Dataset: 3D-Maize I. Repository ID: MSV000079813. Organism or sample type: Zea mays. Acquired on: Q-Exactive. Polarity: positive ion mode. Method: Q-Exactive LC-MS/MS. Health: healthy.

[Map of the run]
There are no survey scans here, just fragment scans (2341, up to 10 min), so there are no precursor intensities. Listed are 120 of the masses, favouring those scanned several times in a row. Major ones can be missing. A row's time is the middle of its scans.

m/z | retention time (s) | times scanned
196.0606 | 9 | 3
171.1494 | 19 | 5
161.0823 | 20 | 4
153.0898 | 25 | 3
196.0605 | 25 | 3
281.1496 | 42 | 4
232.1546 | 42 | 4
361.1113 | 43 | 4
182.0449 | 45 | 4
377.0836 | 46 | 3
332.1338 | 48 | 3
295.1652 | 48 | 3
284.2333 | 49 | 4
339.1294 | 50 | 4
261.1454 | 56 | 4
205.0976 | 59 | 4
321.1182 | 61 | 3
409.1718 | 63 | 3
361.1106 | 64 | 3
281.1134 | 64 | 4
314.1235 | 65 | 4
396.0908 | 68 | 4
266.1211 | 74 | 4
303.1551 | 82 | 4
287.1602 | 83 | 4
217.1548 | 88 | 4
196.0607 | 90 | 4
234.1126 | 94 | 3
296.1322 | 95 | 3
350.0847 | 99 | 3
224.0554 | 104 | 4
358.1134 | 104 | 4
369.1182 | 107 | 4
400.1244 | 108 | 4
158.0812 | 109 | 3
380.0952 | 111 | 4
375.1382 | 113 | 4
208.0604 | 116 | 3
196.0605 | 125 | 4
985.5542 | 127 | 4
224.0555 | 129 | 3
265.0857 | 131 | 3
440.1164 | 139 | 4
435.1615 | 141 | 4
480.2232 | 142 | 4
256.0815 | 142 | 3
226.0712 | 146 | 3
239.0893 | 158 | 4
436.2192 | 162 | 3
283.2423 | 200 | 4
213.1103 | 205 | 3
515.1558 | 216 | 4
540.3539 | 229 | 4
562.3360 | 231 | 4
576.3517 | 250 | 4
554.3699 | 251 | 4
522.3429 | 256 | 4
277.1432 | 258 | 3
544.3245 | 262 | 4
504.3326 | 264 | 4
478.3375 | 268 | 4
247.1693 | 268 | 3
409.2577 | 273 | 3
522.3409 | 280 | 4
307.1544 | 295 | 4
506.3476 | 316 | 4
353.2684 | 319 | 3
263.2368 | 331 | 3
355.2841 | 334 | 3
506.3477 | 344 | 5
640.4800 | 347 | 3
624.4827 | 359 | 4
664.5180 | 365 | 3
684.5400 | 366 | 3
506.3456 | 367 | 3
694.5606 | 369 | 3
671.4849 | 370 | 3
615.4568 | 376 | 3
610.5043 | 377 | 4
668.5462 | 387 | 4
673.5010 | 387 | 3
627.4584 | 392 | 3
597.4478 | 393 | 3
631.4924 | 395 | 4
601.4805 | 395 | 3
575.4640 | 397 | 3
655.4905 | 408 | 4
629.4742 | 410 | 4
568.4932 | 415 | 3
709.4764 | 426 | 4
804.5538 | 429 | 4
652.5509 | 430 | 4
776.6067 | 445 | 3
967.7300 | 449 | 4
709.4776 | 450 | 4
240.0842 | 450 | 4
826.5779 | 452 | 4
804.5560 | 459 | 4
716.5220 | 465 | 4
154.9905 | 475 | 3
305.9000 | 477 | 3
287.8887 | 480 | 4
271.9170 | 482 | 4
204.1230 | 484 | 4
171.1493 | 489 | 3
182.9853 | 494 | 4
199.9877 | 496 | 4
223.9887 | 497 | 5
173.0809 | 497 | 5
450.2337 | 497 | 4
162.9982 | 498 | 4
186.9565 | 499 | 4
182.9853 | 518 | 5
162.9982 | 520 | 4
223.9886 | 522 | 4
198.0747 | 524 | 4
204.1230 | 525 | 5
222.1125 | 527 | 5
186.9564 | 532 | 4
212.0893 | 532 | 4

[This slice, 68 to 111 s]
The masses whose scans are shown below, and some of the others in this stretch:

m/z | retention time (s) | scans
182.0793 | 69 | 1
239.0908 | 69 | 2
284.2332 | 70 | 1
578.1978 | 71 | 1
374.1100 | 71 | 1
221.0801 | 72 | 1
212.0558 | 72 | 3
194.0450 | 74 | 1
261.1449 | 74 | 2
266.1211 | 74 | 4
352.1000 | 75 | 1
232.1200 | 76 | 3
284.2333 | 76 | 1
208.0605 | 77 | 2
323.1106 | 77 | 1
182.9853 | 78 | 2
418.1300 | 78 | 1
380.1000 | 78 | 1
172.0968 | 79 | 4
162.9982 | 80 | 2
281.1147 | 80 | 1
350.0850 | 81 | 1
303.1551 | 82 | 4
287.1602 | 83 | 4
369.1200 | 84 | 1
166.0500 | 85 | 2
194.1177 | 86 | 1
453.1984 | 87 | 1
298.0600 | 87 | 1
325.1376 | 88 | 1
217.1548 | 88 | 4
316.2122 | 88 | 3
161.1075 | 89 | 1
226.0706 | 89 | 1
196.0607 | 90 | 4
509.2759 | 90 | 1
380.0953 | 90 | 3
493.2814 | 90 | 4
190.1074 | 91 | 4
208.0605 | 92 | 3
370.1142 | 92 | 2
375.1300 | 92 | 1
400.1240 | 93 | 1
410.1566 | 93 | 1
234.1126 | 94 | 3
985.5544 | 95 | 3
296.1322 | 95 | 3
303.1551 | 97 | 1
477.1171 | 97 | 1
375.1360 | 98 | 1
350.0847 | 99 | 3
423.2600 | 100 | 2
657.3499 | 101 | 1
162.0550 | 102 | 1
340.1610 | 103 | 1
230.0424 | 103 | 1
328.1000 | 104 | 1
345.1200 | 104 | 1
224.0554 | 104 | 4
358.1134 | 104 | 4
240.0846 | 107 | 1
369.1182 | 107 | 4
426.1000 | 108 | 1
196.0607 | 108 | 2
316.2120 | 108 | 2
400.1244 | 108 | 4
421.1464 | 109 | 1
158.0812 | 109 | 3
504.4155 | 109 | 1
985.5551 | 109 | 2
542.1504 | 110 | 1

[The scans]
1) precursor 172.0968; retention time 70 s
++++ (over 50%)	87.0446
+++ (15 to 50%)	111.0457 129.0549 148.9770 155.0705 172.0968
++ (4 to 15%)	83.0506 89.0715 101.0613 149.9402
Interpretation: Best ion formula, uncertain: C8H14NO3+.
Peak assignments:
- 87.0446 C4H7O2+ (C4H7NO lost)
- 129.0549 C6H9O3+ (C2H5N lost)
- 155.0705 C8H11O3+ (NH3 lost)
- 172.0968 precursor

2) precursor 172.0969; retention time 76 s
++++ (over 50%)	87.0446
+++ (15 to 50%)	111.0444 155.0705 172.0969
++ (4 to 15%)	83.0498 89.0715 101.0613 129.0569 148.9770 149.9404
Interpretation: Best ion formula, uncertain: C8H14NO3+. This scan alone may not settle the call.
Peak assignments:
- 83.0498 C5H7O+ (C3H7NO2 lost)
- 87.0446 C4H7O2+ (C4H7NO lost)
- 111.0444 C6H7O2+ (C2H7NO lost)
- 155.0705 C8H11O3+ (NH3 lost)
- 172.0969 precursor

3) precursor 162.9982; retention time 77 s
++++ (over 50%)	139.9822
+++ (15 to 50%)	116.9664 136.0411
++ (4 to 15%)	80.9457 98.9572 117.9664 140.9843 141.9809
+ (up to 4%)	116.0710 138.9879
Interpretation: Reads as inorganic or metal-containing ion.

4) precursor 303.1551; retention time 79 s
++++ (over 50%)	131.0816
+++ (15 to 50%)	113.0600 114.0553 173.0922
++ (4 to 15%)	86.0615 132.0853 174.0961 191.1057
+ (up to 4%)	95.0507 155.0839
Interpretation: Likely CC(=O)NC(CCCN(O)C(=O)C=C(C)CCO)C(=O)O (C13H22N2O6, [M+H]+).
Peak assignments:
- 113.0600 C6H9O2+ (C7H14N2O4 lost)
- 114.0553 C5H8NO2+ (C8H15NO4 lost)
- 131.0816 C5H11N2O2+ (C8H12O4 lost)
- 173.0922 C7H13N2O3+ (C6H10O3 lost)
Structure candidates for C13H22N2O6 [M+H]+, most likely first:
- CC(=O)NC(CCCN(O)C(=O)C=C(C)CCO)C(=O)O 71%
- not listed 29%

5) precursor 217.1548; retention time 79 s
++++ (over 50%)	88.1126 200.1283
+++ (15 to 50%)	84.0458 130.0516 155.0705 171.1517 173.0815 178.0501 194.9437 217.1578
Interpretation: Likely formula C10H20N2O3 ([M+H]+, ion C10H21N2O3+).

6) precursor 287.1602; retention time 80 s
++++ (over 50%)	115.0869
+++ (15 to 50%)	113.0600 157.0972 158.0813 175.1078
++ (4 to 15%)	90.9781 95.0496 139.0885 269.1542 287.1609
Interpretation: Likely formula C13H22N2O5 ([M+H]+, ion C13H23N2O5+). Likely class: Carboxylic acids and derivatives.
Peak assignments:
- 95.0496 C6H7O+ (C7H16N2O4 lost)
- 113.0600 C6H9O2+ (C7H14N2O3 lost)
- 115.0869 C5H11N2O+ (C8H12O4 lost)
- 157.0972 C7H13N2O2+ (C6H10O3 lost)
- 158.0813 C7H12NO3+ (C6H11NO2 lost)
- 175.1078 C7H15N2O3+ (C6H8O2 lost)
- 287.1609 precursor
Structure candidates for C13H22N2O5 [M+H]+, most likely first:
- CC(=O)NC(CCCNC(=O)C=C(C)CCO)C(=O)O (in silico) 16%
- CC(=O)CCCC(=O)NCCCC(NC(C)=O)C(=O)O (in silico) 3%
- not listed 81%

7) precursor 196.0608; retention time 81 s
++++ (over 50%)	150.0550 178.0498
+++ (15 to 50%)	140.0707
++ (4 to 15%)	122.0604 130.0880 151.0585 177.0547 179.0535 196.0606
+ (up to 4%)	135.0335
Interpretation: Likely formula C9H9NO4 ([M+H]+, ion C9H10NO4+). This scan alone may not settle the call.
Peak assignments:
- 122.0604 C7H8NO+ (C2H2O3 lost)
- 140.0707 C7H10NO2+ (C2O2 lost)
- 150.0550 C8H8NO2+ (CH2O2 lost)
- 178.0498 C9H8NO3+ (H2O lost)
- 196.0606 precursor

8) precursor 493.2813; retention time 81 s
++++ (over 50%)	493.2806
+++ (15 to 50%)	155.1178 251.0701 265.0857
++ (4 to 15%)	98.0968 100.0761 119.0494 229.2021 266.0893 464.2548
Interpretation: Tentatively O=C1C2c3cc(ccc3OC2c2ccc(O)cc2)C2CC(O)=NCCCN1CCCCNCCCN2 or a related isomer (C28H36N4O4, [M+H]+).
Peak assignments:
- 98.0968 C6H12N+
- 100.0761 C5H10NO+
- 119.0494 C8H7O+
- 155.1178 C8H15N2O+
- 229.2021 C11H25N4O+
- 251.0701 C16H11O3+
- 265.0857 C17H13O3+
- 464.2548 C27H34N3O4+ (CH3N lost)
- 493.2806 precursor
Structure candidates for C28H36N4O4 [M+H]+, most likely first:
- O=C1C2c3cc(ccc3OC2c2ccc(O)cc2)C2CC(O)=NCCCN1CCCCNCCCN2 35%
- O=C1CC2NCCCNCCCCN(CCCN1)C(=O)C=Cc1ccc(O)c(c1)Oc1ccc2cc1 12%
- O=C1CC2NCCCNCCCCN(CCCN1)C(=O)C1c3c(cccc32)OC1c1ccc(O)cc1 11%
- O=C1CC2NCCCCNCCCN(CCCN1)C(=O)C1c3cc2ccc3OC1c1ccc(O)cc1 6%
- not listed 36%

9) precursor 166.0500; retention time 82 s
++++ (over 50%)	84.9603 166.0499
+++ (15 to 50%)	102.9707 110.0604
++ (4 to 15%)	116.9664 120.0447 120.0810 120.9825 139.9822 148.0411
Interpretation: Composition C8H8NO3+; not identified further. This scan alone may not settle the call.

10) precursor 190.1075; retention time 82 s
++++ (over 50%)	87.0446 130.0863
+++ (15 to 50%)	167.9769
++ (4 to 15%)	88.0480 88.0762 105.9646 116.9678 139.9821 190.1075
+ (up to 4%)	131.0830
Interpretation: Composition C8H16NO4+; not identified further.
Peak assignments:
- 87.0446 C4H7O2+ (C4H9NO2 lost)
- 88.0762 C4H10NO+ (C4H6O3 lost)
- 130.0863 C6H12NO2+ (C2H4O2 lost)
- 190.1075 precursor

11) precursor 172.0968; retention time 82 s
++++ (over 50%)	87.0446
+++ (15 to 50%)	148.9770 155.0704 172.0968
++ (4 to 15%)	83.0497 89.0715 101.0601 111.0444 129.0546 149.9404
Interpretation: Composition C8H14NO3+; not identified further.
Peak assignments:
- 83.0497 C5H7O+ (C3H7NO2 lost)
- 87.0446 C4H7O2+ (C4H7NO lost)
- 101.0601 C5H9O2+ (C3H5NO lost)
- 111.0444 C6H7O2+ (C2H7NO lost)
- 129.0546 C6H9O3+ (C2H5N lost)
- 155.0704 C8H11O3+ (NH3 lost)
- 172.0968 precursor

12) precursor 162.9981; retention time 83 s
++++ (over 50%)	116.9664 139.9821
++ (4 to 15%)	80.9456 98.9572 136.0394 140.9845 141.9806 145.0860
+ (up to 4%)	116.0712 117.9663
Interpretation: Reads as inorganic or metal-containing ion.

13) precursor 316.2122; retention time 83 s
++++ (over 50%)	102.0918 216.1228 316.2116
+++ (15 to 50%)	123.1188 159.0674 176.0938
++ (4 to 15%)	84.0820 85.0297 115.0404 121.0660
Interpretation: Composition C16H30NO5+; not identified further. This scan alone may not settle the call.
Peak assignments:
- 102.0918 C5H12NO+
- 121.0660 C8H9O+
- 159.0674 C10H9NO+•
- 216.1228 C10H18NO4+ (C6H12O lost)
- 316.2116 precursor
Structure candidates for C16H29NO5 [M+H]+, most likely first:
- COC(=O)CCC(=O)OCCN1C(C)(C)CC(O)CC1(C)C 19%
- CC1(C)CC(O)CC(C)(C)N1CCOC(=O)CCCC(=O)O (in silico) 5%
- C=C(CC(=O)OC)OOCCN1C(C)(C)CC(O)CC1(C)C 5%
- COC(=O)CCC(=O)OCCN1C(C)(C)CCC(O)C1(C)C 4%
- not listed 67%

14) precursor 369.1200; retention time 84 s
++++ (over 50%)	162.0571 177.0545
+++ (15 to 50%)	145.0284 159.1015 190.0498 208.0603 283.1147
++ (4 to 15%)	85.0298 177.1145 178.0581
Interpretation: Best ion formula, uncertain: C17H21O9+.

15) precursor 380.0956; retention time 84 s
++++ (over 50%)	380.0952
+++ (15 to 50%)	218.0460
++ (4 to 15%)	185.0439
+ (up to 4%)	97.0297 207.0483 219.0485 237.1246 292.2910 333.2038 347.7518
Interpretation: Likely formula C15H19NO9 ([M+Na]+, ion C15H19NNaO9+). This scan alone may not settle the call.
Peak assignments:
- 207.0483 C5H12NaO7+ (C10H7NO2 lost)
- 218.0460 C11H8NO4+
- 380.0952 precursor
Structure candidates for C15H19NO9 [M+Na]+, most likely first:
- cyclo-dopa 5-O-glucoside, O=C(O)C1Cc2cc(OC3OC(CO)C(O)C(O)C3O)c(O)cc2N1 10%
- O=C(C=Cc1ccc(O)c(O)c1)NOC1OC(CO)C(O)C(O)C1O (in silico) 4%
- not listed 86%

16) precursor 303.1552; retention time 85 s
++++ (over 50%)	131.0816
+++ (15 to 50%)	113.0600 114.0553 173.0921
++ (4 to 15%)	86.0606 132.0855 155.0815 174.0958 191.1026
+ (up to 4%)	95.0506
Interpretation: Likely CC(=O)NC(CCCN(O)C(=O)C=C(C)CCO)C(=O)O (C13H22N2O6, [M+H]+).
Peak assignments:
- 86.0606 C4H8NO+
- 113.0600 C6H9O2+ (C7H14N2O4 lost)
- 114.0553 C5H8NO2+ (C8H15NO4 lost)
- 131.0816 C5H11N2O2+ (C8H12O4 lost)
- 155.0815 C7H11N2O2+ (C6H12O4 lost)
- 173.0921 C7H13N2O3+ (C6H10O3 lost)
- 191.1026 C7H15N2O4+ (C6H8O2 lost)
Structure candidates for C13H22N2O6 [M+H]+, most likely first:
- CC(=O)NC(CCCN(O)C(=O)C=C(C)CCO)C(=O)O 71%
- not listed 29%

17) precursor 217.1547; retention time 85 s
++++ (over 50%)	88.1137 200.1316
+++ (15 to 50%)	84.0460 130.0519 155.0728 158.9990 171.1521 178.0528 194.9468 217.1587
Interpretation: Composition C10H21N2O3+; not identified further. This scan alone may not settle the call. Some main peaks are unassigned, so the spectrum may be mixed.

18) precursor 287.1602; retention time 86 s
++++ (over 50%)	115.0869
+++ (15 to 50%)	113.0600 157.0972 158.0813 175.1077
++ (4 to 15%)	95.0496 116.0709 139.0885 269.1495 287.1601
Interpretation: Likely formula C13H22N2O5 ([M+H]+, ion C13H23N2O5+).
Peak assignments:
- 95.0496 C6H7O+ (C7H16N2O4 lost)
- 113.0600 C6H9O2+ (C7H14N2O3 lost)
- 115.0869 C5H11N2O+ (C8H12O4 lost)
- 116.0709 C5H10NO2+ (C8H13NO3 lost)
- 157.0972 C7H13N2O2+ (C6H10O3 lost)
- 158.0813 C7H12NO3+ (C6H11NO2 lost)
- 175.1077 C7H15N2O3+ (C6H8O2 lost)
- 269.1495 C13H21N2O4+ (H2O lost)
- 287.1601 precursor
Structure candidates for C13H22N2O5 [M+H]+, most likely first:
- CC(=O)NC(CCCNC(=O)C=C(C)CCO)C(=O)O (in silico) 16%
- CC(=O)CCCC(=O)NCCCC(NC(C)=O)C(=O)O (in silico) 3%
- not listed 81%

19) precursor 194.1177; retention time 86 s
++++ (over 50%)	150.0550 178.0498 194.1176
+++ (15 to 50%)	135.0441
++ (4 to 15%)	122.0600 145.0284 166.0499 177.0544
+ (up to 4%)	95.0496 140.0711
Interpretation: Best ion formula, uncertain: C11H16NO2+.

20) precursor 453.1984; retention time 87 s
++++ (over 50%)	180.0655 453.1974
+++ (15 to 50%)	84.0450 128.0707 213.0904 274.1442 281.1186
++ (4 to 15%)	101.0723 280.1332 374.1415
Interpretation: By mass alone: 128.0707 C6H10NO2+, 84.0450 C4H6NO+.

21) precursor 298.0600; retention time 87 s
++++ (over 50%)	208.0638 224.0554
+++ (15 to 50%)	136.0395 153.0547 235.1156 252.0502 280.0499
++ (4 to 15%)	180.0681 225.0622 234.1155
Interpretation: Precursor loses H2O to 280.0499.

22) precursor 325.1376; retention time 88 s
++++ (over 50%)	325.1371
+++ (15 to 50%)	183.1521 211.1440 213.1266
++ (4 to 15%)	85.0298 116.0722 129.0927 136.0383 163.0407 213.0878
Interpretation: Best ion formula, uncertain: C13H22N2NaO6+. This ion alone may not settle the call.

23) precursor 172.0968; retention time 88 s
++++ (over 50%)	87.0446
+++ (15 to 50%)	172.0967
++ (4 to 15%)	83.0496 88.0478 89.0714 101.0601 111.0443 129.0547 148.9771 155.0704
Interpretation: Composition C8H14NO3+; not identified further.
Peak assignments:
- 83.0496 C5H7O+ (C3H7NO2 lost)
- 87.0446 C4H7O2+ (C4H7NO lost)
- 101.0601 C5H9O2+ (C3H5NO lost)
- 111.0443 C6H7O2+ (C2H7NO lost)
- 129.0547 C6H9O3+ (C2H5N lost)
- 155.0704 C8H11O3+ (NH3 lost)
- 172.0967 precursor

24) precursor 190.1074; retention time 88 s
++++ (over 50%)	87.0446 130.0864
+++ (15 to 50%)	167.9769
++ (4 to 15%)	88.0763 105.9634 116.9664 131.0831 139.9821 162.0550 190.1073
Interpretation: Composition C8H16NO4+; not identified further. Likely class: Carboxylic acids and derivatives.
Peak assignments:
- 87.0446 C4H7O2+ (C4H9NO2 lost)
- 88.0763 C4H10NO+ (C4H6O3 lost)
- 130.0864 C6H12NO2+ (C2H4O2 lost)
- 190.1073 precursor

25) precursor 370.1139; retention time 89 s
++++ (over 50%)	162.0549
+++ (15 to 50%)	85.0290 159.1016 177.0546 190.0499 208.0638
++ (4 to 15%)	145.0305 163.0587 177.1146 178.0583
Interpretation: Likely formula C16H19NO9 ([M+H]+, ion C16H20NO9+). This scan alone may not settle the call.
Peak assignments:
- 85.0290 C4H5O2+
- 159.1016 C8H15O3+
- 162.0549 C9H8NO2+
- 177.0546 C10H9O3+ (C6H11NO6 lost)
- 190.0499 C10H8NO3+ (C6H12O6 lost)
Structure candidates for C16H19NO9 [M+H]+, most likely first:
- 7-hydroxy-2-oxindole-3-acetic acid beta-glucoside, O=C(O)CC1C(=O)Nc2c(OC3OC(CO)C(O)C(O)C3O)cccc21 13%
- not listed 87%

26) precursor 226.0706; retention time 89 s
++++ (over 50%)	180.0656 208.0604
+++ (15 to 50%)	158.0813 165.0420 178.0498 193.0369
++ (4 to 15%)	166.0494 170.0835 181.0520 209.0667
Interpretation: Likely formula C10H11NO5 ([M+H]+, ion C10H12NO5+).
Peak assignments:
- 165.0420 C8H7NO3+•
- 166.0494 C8H8NO3+ (C2H4O2 lost)
- 178.0498 C9H8NO3+ (CH4O2 lost)
- 180.0656 C9H10NO3+ (CH2O2 lost)
- 193.0369 C9H7NO4+•
- 208.0604 C10H10NO4+ (H2O lost)
Structure candidates for C10H11NO5 [M+H]+, most likely first:
- HM2BOA, COc1ccc2c(c1OC)OC(O)C(=O)N2 25%
- COc1c(CO)ccc2c1OC(O)C(=O)N2 5%
- 7-amino-3-hydroxy-4,6-dimethoxy-3H-2-benzofuran-1-one, COc1cc(OC)c2c(c1N)C(=O)OC2O 3%
- not listed 67%

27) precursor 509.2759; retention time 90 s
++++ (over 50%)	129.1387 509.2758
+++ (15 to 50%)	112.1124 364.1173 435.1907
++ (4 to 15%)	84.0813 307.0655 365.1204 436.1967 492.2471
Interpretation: Likely formula C28H36N4O5 ([M+H]+, ion C28H37N4O5+).
Peak assignments:
- 84.0813 C5H10N+
- 112.1124 C7H14N+
- 129.1387 C7H17N2+
- 435.1907 C25H27N2O5+ (C3H10N2 lost)
- 509.2758 precursor

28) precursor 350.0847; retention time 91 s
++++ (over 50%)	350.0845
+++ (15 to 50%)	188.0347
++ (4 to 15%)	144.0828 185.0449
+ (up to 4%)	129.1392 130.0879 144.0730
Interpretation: Likely formula C14H17NO8 ([M+Na]+, ion C14H17NNaO8+). This ion alone may not settle the call.
Peak assignments:
- 185.0449 C8H9O5+ (C6H8NNaO3 lost)
- 188.0347 C10H6NO3+
- 350.0845 precursor

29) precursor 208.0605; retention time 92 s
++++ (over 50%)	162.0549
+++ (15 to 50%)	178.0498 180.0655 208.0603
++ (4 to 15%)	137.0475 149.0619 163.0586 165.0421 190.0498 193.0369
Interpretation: Elutes with scan 26, and together they fit one molecule, C10H11NO5, as [M+H]+ there and [M+H-H2O]+ here. That would make the ion C10H10NO4+.
Peak assignments:
- 162.0549 C9H8NO2+ (CH2O2 lost)
- 165.0421 C8H7NO3+•
- 178.0498 C9H8NO3+ (CH2O lost)
- 180.0655 C9H10NO3+ (CO lost)
- 190.0498 C10H8NO3+ (H2O lost)
- 193.0369 C9H7NO4+•
- 208.0603 precursor

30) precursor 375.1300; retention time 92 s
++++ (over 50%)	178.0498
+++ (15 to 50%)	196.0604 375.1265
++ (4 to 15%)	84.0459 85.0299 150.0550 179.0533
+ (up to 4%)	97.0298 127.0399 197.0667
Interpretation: Formula candidates: C17H19N4O6+ 0.46.

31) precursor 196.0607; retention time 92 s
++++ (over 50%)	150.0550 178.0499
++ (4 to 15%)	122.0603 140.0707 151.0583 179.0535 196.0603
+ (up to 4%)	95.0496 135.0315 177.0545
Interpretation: Composition C9H10NO4+; not identified further.
Peak assignments:
- 122.0603 C7H8NO+ (C2H2O3 lost)
- 140.0707 C7H10NO2+ (C2O2 lost)
- 150.0550 C8H8NO2+ (CH2O2 lost)
- 178.0499 C9H8NO3+ (H2O lost)
- 196.0603 precursor

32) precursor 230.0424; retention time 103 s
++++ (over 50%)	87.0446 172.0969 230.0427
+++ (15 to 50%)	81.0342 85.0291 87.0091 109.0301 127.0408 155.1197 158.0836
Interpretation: Best ion formula, uncertain: C5H13NO7P+.

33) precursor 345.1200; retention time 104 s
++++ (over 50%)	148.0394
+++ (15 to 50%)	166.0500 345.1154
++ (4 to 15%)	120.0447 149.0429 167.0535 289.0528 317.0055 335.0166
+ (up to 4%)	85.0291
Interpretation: Formula candidates: C16H17N4O5+ 0.31.

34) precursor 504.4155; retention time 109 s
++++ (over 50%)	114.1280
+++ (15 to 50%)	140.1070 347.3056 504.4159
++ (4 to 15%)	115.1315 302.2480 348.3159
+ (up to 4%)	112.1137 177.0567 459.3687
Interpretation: Tentatively flavunoidine, CC1CCC2C3(C)OC4(C)CC(OC(=O)C5CCC(C)(C)CN5)C12CC4C3NCCCCCN(C)C (C30H53N3O3, [M+H]+). Likely class: Prenol lipids.
Peak assignments:
- 114.1280 C7H16N+
- 140.1070 C8H14NO+
- 302.2480 C20H32NO+
- 347.3056 C22H39N2O+ (C8H15NO2 lost)
- 504.4159 precursor
Structure candidates for C30H53N3O3 [M+H]+, most likely first:
- flavunoidine, CC1CCC2C3(C)OC4(C)CC(OC(=O)C5CCC(C)(C)CN5)C12CC4C3NCCCCCN(C)C 61%
- not listed 39%

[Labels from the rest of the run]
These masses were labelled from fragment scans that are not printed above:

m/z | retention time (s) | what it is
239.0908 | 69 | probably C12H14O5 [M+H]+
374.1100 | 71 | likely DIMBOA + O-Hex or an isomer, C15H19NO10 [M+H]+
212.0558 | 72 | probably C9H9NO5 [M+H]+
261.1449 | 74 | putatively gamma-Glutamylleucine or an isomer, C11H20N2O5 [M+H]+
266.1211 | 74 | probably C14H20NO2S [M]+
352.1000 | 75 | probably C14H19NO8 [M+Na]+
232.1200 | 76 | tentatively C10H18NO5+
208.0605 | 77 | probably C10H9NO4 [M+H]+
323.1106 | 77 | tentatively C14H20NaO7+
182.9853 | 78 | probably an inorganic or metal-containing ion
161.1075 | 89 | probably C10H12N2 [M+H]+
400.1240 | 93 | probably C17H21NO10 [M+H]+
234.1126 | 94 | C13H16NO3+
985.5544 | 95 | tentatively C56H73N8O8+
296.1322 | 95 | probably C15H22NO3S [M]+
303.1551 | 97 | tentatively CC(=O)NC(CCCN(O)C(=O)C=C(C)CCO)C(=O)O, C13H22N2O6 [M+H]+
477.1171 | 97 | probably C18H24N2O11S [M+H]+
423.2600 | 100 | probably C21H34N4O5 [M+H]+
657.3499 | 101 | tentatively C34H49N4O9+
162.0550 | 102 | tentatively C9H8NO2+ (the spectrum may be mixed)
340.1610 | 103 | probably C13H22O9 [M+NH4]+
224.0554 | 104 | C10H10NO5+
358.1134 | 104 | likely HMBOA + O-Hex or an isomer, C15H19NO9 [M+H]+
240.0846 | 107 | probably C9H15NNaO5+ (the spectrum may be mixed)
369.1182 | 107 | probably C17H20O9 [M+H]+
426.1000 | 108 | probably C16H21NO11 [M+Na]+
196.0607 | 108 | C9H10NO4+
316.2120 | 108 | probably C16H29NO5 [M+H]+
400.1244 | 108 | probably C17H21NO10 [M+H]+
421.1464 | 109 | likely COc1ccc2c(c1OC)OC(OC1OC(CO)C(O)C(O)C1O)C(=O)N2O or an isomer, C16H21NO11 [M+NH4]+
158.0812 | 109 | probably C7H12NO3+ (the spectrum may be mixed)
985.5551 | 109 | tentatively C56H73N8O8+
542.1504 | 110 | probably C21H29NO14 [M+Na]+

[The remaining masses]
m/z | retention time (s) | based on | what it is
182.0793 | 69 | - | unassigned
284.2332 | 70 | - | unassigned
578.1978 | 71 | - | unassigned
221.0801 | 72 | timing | probably [M+H-H2O]+ of the molecule that gives 239.0908 (C12H14O5)
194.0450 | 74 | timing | probably [M+H-H2O]+ of the molecule that gives 212.0558 (C9H9NO5)
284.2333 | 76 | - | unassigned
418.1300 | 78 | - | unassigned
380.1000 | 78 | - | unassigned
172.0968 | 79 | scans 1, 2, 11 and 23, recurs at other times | tentatively C8H14NO3+ (perhaps background, or a peak's tail)
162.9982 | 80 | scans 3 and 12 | probably an inorganic or metal-containing ion
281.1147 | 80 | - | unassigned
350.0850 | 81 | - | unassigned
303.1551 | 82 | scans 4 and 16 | likely CC(=O)NC(CCCN(O)C(=O)C=C(C)CCO)C(=O)O, C13H22N2O6 [M+H]+
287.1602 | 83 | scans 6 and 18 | probably C13H22N2O5 [M+H]+
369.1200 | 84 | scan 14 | tentatively C17H21O9+
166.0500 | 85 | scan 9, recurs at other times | probably C8H8NO3+ (perhaps background, or a peak's tail)
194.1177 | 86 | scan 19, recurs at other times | tentatively C11H16NO2+ (perhaps background, or a peak's tail)
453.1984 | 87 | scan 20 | unassigned
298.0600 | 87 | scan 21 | unassigned
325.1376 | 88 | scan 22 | tentatively C13H22N2NaO6+
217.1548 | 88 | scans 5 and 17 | probably C10H20N2O3 [M+H]+
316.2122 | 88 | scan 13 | probably C16H30NO5+
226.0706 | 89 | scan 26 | probably C10H11NO5 [M+H]+
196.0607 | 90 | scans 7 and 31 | probably C9H9NO4 [M+H]+
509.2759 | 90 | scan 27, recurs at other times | probably C28H36N4O5 [M+H]+ (perhaps background, or a peak's tail)
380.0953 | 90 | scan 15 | probably C15H19NO9 [M+Na]+
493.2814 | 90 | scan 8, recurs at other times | tentatively O=C1C2c3cc(ccc3OC2c2ccc(O)cc2)C2CC(O)=NCCCN1CCCCNCCCN2 or an isomer, C28H36N4O4 [M+H]+ (perhaps background, or a peak's tail)
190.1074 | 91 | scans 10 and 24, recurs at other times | C8H16NO4+ (perhaps background, or a peak's tail)
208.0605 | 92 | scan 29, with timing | probably [M+H-H2O]+ of the molecule that gives 226.0706 (C10H11NO5)
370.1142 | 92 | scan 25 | probably C16H19NO9 [M+H]+
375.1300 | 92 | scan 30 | unassigned
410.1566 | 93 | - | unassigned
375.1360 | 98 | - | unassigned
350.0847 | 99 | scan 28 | probably C14H17NO8 [M+Na]+
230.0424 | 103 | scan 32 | tentatively C5H13NO7P+
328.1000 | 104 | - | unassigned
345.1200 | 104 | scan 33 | unassigned
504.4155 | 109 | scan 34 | tentatively flavunoidine, C30H53N3O3 [M+H]+

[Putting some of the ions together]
- At 69 s, 2 masses probably come from one molecule, C12H14O5: 239.0908 [M+H]+ and 221.0801 [M+H-H2O]+.
- At 72 s, 2 masses probably come from one molecule, C9H9NO5: 212.0558 [M+H]+ and 194.0450 [M+H-H2O]+.
- At 89 s, 2 masses probably come from one molecule, C10H11NO5: 226.0706 [M+H]+ and 208.0605 [M+H-H2O]+.